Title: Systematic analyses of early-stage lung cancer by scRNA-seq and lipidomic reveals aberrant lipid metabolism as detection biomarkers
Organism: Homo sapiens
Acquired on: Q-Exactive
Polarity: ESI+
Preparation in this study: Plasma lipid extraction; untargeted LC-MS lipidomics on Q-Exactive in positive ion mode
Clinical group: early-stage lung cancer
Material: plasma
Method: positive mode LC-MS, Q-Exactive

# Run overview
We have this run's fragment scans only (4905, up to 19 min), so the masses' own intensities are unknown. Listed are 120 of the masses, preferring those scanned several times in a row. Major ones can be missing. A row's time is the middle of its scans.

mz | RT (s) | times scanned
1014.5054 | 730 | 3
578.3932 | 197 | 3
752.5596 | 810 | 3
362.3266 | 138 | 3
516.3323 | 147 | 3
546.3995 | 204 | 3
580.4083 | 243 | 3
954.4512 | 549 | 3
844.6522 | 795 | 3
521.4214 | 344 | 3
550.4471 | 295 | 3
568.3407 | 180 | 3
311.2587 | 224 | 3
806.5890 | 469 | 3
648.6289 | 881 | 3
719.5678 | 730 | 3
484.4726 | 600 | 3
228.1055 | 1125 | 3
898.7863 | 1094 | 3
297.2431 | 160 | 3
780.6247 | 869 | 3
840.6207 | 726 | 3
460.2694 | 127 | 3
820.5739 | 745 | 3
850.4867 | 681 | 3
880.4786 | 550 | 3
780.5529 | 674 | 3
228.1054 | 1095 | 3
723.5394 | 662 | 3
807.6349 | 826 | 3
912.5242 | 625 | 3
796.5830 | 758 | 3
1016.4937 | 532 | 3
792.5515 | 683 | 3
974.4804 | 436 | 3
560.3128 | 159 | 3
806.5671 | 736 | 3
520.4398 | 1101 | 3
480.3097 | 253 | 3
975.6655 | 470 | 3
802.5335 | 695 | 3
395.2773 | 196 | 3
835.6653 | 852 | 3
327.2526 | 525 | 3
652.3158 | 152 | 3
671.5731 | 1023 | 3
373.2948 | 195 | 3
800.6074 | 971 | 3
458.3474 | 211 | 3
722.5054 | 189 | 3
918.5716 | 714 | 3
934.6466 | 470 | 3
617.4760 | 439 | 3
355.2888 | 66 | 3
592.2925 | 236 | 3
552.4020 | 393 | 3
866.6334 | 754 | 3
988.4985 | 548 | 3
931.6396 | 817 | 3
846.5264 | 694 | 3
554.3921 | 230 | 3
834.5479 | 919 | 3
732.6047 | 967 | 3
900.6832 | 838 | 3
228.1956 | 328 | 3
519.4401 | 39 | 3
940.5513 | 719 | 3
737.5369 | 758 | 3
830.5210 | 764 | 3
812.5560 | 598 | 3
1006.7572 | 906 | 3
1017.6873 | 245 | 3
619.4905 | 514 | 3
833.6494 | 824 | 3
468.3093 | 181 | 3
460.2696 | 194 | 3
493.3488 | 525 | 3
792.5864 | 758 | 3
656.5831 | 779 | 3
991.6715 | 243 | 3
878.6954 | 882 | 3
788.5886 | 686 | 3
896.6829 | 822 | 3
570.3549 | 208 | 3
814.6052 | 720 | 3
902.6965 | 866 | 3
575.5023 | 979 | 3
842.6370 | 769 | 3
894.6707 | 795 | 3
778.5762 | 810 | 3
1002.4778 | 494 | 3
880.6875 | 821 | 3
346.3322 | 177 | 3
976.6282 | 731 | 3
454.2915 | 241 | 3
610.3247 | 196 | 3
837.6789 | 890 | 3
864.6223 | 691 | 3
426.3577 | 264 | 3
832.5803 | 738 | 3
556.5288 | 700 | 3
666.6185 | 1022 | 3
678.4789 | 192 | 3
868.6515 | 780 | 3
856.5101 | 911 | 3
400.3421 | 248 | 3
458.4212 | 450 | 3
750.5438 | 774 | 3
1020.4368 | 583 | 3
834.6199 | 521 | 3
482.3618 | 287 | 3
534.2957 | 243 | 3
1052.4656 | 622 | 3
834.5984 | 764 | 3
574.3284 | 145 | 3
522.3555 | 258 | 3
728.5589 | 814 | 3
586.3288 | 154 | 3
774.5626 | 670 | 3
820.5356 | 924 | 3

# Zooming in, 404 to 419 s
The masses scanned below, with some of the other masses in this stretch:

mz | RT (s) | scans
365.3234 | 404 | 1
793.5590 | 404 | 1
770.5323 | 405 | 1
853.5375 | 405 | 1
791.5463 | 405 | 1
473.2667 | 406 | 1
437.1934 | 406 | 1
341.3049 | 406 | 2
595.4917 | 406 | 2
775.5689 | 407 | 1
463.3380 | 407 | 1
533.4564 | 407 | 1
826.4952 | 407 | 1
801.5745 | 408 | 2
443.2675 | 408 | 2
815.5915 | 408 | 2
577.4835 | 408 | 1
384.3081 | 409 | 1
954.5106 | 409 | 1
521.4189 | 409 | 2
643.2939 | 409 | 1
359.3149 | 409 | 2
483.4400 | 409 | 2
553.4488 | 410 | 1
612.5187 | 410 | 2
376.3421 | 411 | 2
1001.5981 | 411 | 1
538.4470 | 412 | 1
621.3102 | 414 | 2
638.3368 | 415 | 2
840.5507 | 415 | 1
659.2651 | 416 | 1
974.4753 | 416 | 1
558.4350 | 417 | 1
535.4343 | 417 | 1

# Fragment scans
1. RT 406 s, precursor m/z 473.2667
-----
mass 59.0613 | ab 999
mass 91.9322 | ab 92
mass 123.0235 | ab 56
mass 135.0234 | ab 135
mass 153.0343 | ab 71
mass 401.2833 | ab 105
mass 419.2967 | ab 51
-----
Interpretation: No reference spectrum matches. Candidate ion formulas, none certain: C27H38KN4O+, score 0.67. If right, neutral C27H38N4O, [M+K]+. By mass alone: 59.0613 C2H7N2+.

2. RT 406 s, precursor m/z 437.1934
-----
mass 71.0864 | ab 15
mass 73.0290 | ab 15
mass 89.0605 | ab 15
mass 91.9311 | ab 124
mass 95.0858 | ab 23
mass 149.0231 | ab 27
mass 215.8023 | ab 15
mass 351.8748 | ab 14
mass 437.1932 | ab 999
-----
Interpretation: Tentative composition C24H30NaO6+.

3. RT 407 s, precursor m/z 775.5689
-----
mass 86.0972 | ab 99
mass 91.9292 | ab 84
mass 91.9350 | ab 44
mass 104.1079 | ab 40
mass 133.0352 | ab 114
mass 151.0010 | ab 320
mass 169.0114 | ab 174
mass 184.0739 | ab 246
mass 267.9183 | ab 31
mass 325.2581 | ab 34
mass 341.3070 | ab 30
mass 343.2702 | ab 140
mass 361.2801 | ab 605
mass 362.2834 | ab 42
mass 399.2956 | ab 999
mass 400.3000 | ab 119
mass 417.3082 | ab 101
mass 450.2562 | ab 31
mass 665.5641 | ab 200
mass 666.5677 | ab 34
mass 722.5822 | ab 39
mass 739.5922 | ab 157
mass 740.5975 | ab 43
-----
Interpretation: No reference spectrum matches. Formula: undetermined. Mass differences fit HCl to 739.5922. By mass alone: 86.0972 C5H12N+.

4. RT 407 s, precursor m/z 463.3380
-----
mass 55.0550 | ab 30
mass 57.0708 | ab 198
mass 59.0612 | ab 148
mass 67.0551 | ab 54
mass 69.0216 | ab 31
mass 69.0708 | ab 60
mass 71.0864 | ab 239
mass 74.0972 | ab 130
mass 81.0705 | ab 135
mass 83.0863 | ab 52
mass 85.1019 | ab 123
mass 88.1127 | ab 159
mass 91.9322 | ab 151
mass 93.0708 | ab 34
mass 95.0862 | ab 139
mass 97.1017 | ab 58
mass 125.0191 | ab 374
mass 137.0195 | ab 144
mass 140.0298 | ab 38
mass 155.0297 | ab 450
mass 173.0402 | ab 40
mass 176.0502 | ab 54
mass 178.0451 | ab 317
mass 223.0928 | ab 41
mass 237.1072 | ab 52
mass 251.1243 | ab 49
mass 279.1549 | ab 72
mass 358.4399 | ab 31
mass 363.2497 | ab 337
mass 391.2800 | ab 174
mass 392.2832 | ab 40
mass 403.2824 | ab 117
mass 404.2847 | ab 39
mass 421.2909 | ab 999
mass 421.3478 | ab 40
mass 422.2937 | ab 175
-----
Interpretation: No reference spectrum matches. Formula: undetermined. Mass differences fit C3H6 to 421.2909. By mass alone: 97.1017 C7H13+, 95.0862 C7H11+, 88.1127 C5H14N+, 85.1019 C6H13+, 83.0863 C6H11+, 81.0705 C6H9+, 74.0972 C4H12N+, 71.0864 C5H11+, 69.0708 C5H9+, 67.0551 C5H7+, 59.0612 C2H7N2+, 57.0708 C4H9+.

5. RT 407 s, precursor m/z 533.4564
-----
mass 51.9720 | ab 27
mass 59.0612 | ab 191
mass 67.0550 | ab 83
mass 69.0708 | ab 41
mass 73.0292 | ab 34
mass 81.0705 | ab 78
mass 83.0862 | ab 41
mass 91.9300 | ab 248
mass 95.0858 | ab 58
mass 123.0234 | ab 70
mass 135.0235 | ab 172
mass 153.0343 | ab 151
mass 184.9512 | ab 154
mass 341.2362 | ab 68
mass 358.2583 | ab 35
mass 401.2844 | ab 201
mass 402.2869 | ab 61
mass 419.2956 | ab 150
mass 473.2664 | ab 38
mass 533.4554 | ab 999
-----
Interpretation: Composition C32H62NaO4+; not identified further. This ion alone may not settle the call.

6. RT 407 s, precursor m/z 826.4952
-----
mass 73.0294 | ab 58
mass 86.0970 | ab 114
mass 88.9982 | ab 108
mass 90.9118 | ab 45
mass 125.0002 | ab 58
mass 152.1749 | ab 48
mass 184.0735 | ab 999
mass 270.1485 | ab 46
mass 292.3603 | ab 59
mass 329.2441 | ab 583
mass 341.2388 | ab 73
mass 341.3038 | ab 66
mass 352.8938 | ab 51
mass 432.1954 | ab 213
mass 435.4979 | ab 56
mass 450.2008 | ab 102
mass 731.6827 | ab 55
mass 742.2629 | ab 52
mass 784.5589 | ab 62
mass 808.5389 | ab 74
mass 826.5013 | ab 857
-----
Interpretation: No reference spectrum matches. Formula: undetermined. By mass alone: 86.0970 C5H12N+, 73.0294 C3H5O2+.

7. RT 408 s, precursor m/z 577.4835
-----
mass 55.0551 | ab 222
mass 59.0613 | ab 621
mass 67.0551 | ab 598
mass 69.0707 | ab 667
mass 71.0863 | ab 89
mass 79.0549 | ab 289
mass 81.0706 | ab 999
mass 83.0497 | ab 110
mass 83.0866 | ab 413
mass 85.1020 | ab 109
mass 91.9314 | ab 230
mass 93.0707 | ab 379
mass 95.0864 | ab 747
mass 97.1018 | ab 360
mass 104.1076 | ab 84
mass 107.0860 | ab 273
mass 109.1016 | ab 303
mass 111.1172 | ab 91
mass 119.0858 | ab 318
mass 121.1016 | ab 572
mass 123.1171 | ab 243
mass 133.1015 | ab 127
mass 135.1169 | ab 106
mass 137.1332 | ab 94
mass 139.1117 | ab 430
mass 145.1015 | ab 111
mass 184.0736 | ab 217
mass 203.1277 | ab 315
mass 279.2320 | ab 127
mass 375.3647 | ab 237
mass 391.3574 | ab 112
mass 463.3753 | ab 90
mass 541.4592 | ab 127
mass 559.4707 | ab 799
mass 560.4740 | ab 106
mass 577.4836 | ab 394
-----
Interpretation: Tentatively the lipid FA 36:3;O4 (C36H66O6, [M+H-H2O]+).
Annotated peaks:
  55.0551 = C4H7+
  67.0551 = C5H7+
  69.0707 = C5H9+
  71.0863 = C5H11+
  79.0549 = C6H7+
  81.0706 = C6H9+
  83.0497 = C5H7O+
  83.0866 = C6H11+
  85.1020 = C6H13+
  93.0707 = C7H9+
  95.0864 = C7H11+
  97.1018 = C7H13+
  107.0860 = C8H11+
  109.1016 = C8H13+
  111.1172 = C8H15+
  119.0858 = C9H11+
  121.1016 = C9H13+
  123.1171 = C9H15+
  133.1015 = C10H13+
  135.1169 = C10H15+
  137.1332 = C10H17+
  139.1117 = C9H15O+
  145.1015 = C11H13+
  203.1277 = C10H19O4+
  279.2320 = C18H31O2+
  375.3647 = C26H47O+
  391.3574 = C26H47O2+
  559.4707 = C36H63O4+ loss of H2O
  577.4836 = precursor

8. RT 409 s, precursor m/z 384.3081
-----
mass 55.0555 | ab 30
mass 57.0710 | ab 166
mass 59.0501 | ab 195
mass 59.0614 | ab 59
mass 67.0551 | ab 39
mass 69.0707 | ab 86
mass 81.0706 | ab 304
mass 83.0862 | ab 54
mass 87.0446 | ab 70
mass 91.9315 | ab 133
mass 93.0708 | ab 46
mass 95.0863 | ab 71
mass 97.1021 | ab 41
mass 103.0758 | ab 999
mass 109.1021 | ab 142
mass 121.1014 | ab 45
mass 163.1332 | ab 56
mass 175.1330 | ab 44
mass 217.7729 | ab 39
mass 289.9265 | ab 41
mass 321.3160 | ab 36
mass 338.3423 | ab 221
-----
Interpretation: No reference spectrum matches. Candidate ion formulas, none certain: C22H42NO4+, score 0.28. By mass alone: 163.1332 C8H19O3+, 109.1021 C8H13+, 95.0863 C7H11+, 87.0446 C4H7O2+, 83.0862 C6H11+, 81.0706 C6H9+, 69.0707 C5H9+, 59.0614 C2H7N2+, 59.0501 C3H7O+, 57.0710 C4H9+.

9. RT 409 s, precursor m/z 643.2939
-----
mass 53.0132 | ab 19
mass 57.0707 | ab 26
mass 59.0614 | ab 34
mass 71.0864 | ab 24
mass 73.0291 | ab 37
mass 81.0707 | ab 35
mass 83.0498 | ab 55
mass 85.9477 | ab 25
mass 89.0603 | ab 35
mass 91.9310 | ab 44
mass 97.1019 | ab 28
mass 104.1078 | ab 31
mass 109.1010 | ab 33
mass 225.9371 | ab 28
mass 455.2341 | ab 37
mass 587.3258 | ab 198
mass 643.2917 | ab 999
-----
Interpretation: Tentative composition C33H50NaO7P2+. This ion alone may not settle the call.

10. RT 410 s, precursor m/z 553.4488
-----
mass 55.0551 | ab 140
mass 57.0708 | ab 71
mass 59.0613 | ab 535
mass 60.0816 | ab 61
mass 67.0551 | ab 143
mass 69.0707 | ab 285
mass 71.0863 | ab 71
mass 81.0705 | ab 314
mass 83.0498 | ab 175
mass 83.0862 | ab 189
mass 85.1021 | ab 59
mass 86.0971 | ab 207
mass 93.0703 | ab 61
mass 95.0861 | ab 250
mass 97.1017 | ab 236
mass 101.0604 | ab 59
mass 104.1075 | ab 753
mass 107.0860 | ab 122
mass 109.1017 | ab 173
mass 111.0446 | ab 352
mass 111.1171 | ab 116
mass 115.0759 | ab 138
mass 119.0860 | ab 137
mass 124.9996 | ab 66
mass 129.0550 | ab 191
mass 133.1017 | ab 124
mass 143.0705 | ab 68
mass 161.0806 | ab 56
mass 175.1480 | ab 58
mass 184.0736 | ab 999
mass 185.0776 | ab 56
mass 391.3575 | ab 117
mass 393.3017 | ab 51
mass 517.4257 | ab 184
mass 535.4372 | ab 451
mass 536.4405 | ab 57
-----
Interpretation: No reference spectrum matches. Candidate ion formulas, none certain: C34H57N4O2+, score 0.36. Mass differences fit H2O to 535.4372. By mass alone: 133.1017 C10H13+, 119.0860 C9H11+, 111.1171 C8H15+, 109.1017 C8H13+, 107.0860 C8H11+, 104.1075 C5H14NO+, 97.1017 C7H13+, 95.0861 C7H11+, 93.0703 C7H9+, 86.0971 C5H12N+, 85.1021 C6H13+, 83.0862 C6H11+, 81.0705 C6H9+, 71.0863 C5H11+, 69.0707 C5H9+, 67.0551 C5H7+, 60.0816 C3H10N+, 59.0613 C2H7N2+, 57.0708 C4H9+, 55.0551 C4H7+.

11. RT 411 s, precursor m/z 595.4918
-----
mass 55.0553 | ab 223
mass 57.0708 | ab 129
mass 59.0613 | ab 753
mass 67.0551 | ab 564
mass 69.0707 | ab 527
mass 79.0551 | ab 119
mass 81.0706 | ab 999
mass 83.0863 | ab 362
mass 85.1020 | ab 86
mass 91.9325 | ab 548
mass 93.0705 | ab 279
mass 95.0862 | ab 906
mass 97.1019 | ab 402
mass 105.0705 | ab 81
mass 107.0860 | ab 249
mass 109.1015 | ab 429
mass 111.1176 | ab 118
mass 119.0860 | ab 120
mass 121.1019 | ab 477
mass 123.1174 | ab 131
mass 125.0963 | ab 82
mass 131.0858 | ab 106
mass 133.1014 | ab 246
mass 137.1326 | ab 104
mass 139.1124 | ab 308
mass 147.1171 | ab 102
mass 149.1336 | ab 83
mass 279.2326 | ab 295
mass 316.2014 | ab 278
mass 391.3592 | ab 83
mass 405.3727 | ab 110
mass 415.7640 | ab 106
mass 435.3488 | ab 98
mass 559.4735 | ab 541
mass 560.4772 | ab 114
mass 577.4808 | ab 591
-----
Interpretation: Appears at about the same time as scan 7, and together they fit one molecule, C36H66O6, as [M+H-H2O]+ there and [M+H]+ here. The ion is then C36H67O6+.
Annotated peaks:
  55.0553 = C4H7+
  57.0708 = C4H9+
  67.0551 = C5H7+
  69.0707 = C5H9+
  79.0551 = C6H7+
  81.0706 = C6H9+
  83.0863 = C6H11+
  85.1020 = C6H13+
  93.0705 = C7H9+
  95.0862 = C7H11+
  97.1019 = C7H13+
  105.0705 = C8H9+
  107.0860 = C8H11+
  109.1015 = C8H13+
  111.1176 = C8H15+
  119.0860 = C9H11+
  121.1019 = C9H13+
  123.1174 = C9H15+
  125.0963 = C8H13O+
  131.0858 = C10H11+
  133.1014 = C10H13+
  137.1326 = C10H17+
  139.1124 = C9H15O+
  147.1171 = C11H15+
  149.1336 = C11H17+
  279.2326 = C18H31O2+
  391.3592 = C26H47O2+
  405.3727 = C27H49O2+
  435.3488 = C27H47O4+
  559.4735 = C36H63O4+ loss of 2 H2O
  577.4808 = C36H65O5+ loss of H2O

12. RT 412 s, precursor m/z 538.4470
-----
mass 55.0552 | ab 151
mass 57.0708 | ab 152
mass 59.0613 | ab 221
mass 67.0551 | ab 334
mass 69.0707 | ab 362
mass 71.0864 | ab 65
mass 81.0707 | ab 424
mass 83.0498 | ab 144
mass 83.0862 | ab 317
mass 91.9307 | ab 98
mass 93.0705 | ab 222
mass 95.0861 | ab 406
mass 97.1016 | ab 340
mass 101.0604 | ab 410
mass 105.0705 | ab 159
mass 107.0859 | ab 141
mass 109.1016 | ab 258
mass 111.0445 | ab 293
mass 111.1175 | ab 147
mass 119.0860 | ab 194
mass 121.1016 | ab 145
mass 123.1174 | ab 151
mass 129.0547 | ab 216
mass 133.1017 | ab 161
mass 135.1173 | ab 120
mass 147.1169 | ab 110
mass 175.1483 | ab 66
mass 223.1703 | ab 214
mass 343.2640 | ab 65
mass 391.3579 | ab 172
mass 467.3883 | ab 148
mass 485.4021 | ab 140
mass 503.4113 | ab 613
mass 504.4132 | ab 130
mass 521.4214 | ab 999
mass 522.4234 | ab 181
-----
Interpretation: Tentative composition C32H60NO5+. A better scan would help confirm this.
Annotated peaks:
  55.0552 = C4H7+
  57.0708 = C4H9+
  67.0551 = C5H7+
  69.0707 = C5H9+
  71.0864 = C5H11+
  81.0707 = C6H9+
  83.0498 = C5H7O+
  83.0862 = C6H11+
  93.0705 = C7H9+
  95.0861 = C7H11+
  97.1016 = C7H13+
  101.0604 = C5H9O2+
  105.0705 = C8H9+
  107.0859 = C8H11+
  109.1016 = C8H13+
  111.0445 = C6H7O2+
  111.1175 = C8H15+
  119.0860 = C9H11+
  121.1016 = C9H13+
  123.1174 = C9H15+
  129.0547 = C6H9O3+
  133.1017 = C10H13+
  135.1173 = C10H15+
  147.1169 = C11H15+
  175.1483 = C13H19+
  223.1703 = C14H23O2+
  391.3579 = C26H47O2+
  467.3883 = C32H51O2+
  485.4021 = C32H53O3+ loss of 2 H2O + NH3
  503.4113 = C32H55O4+ loss of H2O + NH3
  521.4214 = C32H57O5+ loss of NH3

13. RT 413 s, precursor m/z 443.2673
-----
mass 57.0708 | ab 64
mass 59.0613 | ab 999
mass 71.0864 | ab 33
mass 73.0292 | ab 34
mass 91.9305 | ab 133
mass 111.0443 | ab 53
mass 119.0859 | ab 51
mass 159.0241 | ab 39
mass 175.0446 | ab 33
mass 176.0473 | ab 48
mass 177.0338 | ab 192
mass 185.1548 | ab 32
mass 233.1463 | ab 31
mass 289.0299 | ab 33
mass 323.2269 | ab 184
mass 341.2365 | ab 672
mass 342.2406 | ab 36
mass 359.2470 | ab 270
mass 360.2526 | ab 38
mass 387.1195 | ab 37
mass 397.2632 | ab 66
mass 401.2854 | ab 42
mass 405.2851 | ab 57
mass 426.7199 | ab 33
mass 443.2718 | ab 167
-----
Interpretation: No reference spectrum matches. Candidate ion formulas, none certain: C24H35N4O4+, score 0.12; C21H39N4O4S+, score 0.09. By mass alone: 119.0859 C9H11+, 59.0613 C2H7N2+, 57.0708 C4H9+.

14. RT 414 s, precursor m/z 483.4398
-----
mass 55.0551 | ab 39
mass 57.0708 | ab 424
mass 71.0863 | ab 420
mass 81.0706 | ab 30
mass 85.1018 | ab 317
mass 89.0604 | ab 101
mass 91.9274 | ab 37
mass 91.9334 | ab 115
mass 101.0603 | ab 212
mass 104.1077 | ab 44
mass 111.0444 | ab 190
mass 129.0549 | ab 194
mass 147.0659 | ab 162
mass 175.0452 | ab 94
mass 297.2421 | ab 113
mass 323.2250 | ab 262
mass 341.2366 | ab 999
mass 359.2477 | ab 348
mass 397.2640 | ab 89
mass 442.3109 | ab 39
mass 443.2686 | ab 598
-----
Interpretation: Ion C30H59O4+, likely [M+H]+ of C30H58O4; structure open. Much of the strong signal is not assigned to this ion.

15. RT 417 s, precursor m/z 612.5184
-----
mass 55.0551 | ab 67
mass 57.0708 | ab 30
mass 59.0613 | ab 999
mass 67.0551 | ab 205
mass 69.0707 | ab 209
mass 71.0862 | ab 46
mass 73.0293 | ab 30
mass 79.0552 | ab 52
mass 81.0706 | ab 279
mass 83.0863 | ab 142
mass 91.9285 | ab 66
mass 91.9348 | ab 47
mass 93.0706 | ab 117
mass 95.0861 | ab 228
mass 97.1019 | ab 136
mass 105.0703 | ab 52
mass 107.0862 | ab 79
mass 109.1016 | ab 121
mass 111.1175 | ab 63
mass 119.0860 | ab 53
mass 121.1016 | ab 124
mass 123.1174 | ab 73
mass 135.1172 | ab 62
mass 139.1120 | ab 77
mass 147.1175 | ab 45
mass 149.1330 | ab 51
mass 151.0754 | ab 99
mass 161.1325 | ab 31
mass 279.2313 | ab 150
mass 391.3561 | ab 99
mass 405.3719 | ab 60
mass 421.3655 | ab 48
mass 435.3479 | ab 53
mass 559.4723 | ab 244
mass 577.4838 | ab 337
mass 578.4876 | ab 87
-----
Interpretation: Comes out with scan 7, and together they fit one molecule, C36H66O6, as [M+H-H2O]+ there and [M+NH4]+ here. That would make the ion C36H70NO6+.
Annotated peaks:
  55.0551 = C4H7+
  67.0551 = C5H7+
  69.0707 = C5H9+
  71.0862 = C5H11+
  79.0552 = C6H7+
  81.0706 = C6H9+
  83.0863 = C6H11+
  93.0706 = C7H9+
  95.0861 = C7H11+
  97.1019 = C7H13+
  105.0703 = C8H9+
  107.0862 = C8H11+
  109.1016 = C8H13+
  111.1175 = C8H15+
  119.0860 = C9H11+
  121.1016 = C9H13+
  123.1174 = C9H15+
  135.1172 = C10H15+
  139.1120 = C9H15O+
  147.1175 = C11H15+
  149.1330 = C11H17+
  151.0754 = C9H11O2+
  279.2313 = C18H31O2+
  391.3561 = C26H47O2+
  405.3719 = C27H49O2+
  559.4723 = C36H63O4+ loss of 2 H2O + NH3
  577.4838 = C36H65O5+ loss of H2O + NH3

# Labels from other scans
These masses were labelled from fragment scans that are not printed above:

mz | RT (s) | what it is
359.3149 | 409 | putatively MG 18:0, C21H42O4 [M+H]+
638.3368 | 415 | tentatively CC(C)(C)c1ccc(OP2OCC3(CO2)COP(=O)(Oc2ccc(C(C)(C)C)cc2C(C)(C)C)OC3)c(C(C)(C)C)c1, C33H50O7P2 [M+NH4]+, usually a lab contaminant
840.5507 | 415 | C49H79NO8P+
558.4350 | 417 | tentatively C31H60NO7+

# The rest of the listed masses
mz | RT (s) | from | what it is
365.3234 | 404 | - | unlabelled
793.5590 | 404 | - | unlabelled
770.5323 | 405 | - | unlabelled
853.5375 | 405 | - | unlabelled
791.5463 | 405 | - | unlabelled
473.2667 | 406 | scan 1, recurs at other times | unlabelled (perhaps background, or a peak's tail)
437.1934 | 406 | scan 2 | tentatively C24H30NaO6+
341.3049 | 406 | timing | probably [M+H-H2O]+ of the molecule that gives 359.3149 (putatively MG 18:0)
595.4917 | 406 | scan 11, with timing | probably [M+H]+ of the molecule that gives 577.4835 (tentatively FA 36:3;O4)
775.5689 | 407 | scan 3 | unlabelled
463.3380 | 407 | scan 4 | unlabelled
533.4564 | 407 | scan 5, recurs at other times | probably C32H62NaO4+ (perhaps background, or a peak's tail)
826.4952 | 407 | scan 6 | unlabelled
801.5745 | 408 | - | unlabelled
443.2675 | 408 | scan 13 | unlabelled
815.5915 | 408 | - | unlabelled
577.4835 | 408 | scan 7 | tentatively FA 36:3;O4, C36H66O6 [M+H-H2O]+
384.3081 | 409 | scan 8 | unlabelled
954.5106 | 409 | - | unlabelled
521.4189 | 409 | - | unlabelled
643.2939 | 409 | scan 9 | tentatively C33H50NaO7P2+
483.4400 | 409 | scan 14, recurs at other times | probably C30H58O4 [M+H]+ (the spectrum may be mixed) (perhaps background, or a peak's tail)
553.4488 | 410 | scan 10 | unlabelled
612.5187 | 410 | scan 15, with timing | probably [M+NH4]+ of the molecule that gives 577.4835 (tentatively FA 36:3;O4)
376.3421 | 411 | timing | probably [M+NH4]+ of the molecule that gives 359.3149 (putatively MG 18:0)
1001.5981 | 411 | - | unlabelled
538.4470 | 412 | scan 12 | tentatively C32H60NO5+
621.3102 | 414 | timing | probably [M+H]+ of the molecule that gives 638.3368 (C33H50O7P2), usually a lab contaminant
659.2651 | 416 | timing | probably [M+K]+ of the molecule that gives 638.3368 (C33H50O7P2), usually a lab contaminant
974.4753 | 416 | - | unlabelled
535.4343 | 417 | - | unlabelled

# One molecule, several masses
- At 408 s, 3 masses probably come from one molecule, tentatively FA 36:3;O4 (C36H66O6): 577.4835 [M+H-H2O]+, 595.4917 [M+H]+ and 612.5187 [M+NH4]+.
- At 409 s, 3 masses probably come from one molecule, putatively MG 18:0 (C21H42O4): 359.3149 [M+H]+, 376.3421 [M+NH4]+ and 341.3049 [M+H-H2O]+.
- At 415 s, 3 masses probably come from one molecule, tentatively CC(C)(C)c1ccc(OP2OCC3(CO2)COP(=O)(Oc2ccc(C(C)(C)C)cc2C(C)(C)C)OC3)c(C(C)(C)C)c1 (C33H50O7P2), usually a lab contaminant: 638.3368 [M+NH4]+, 621.3102 [M+H]+ and 659.2651 [M+K]+.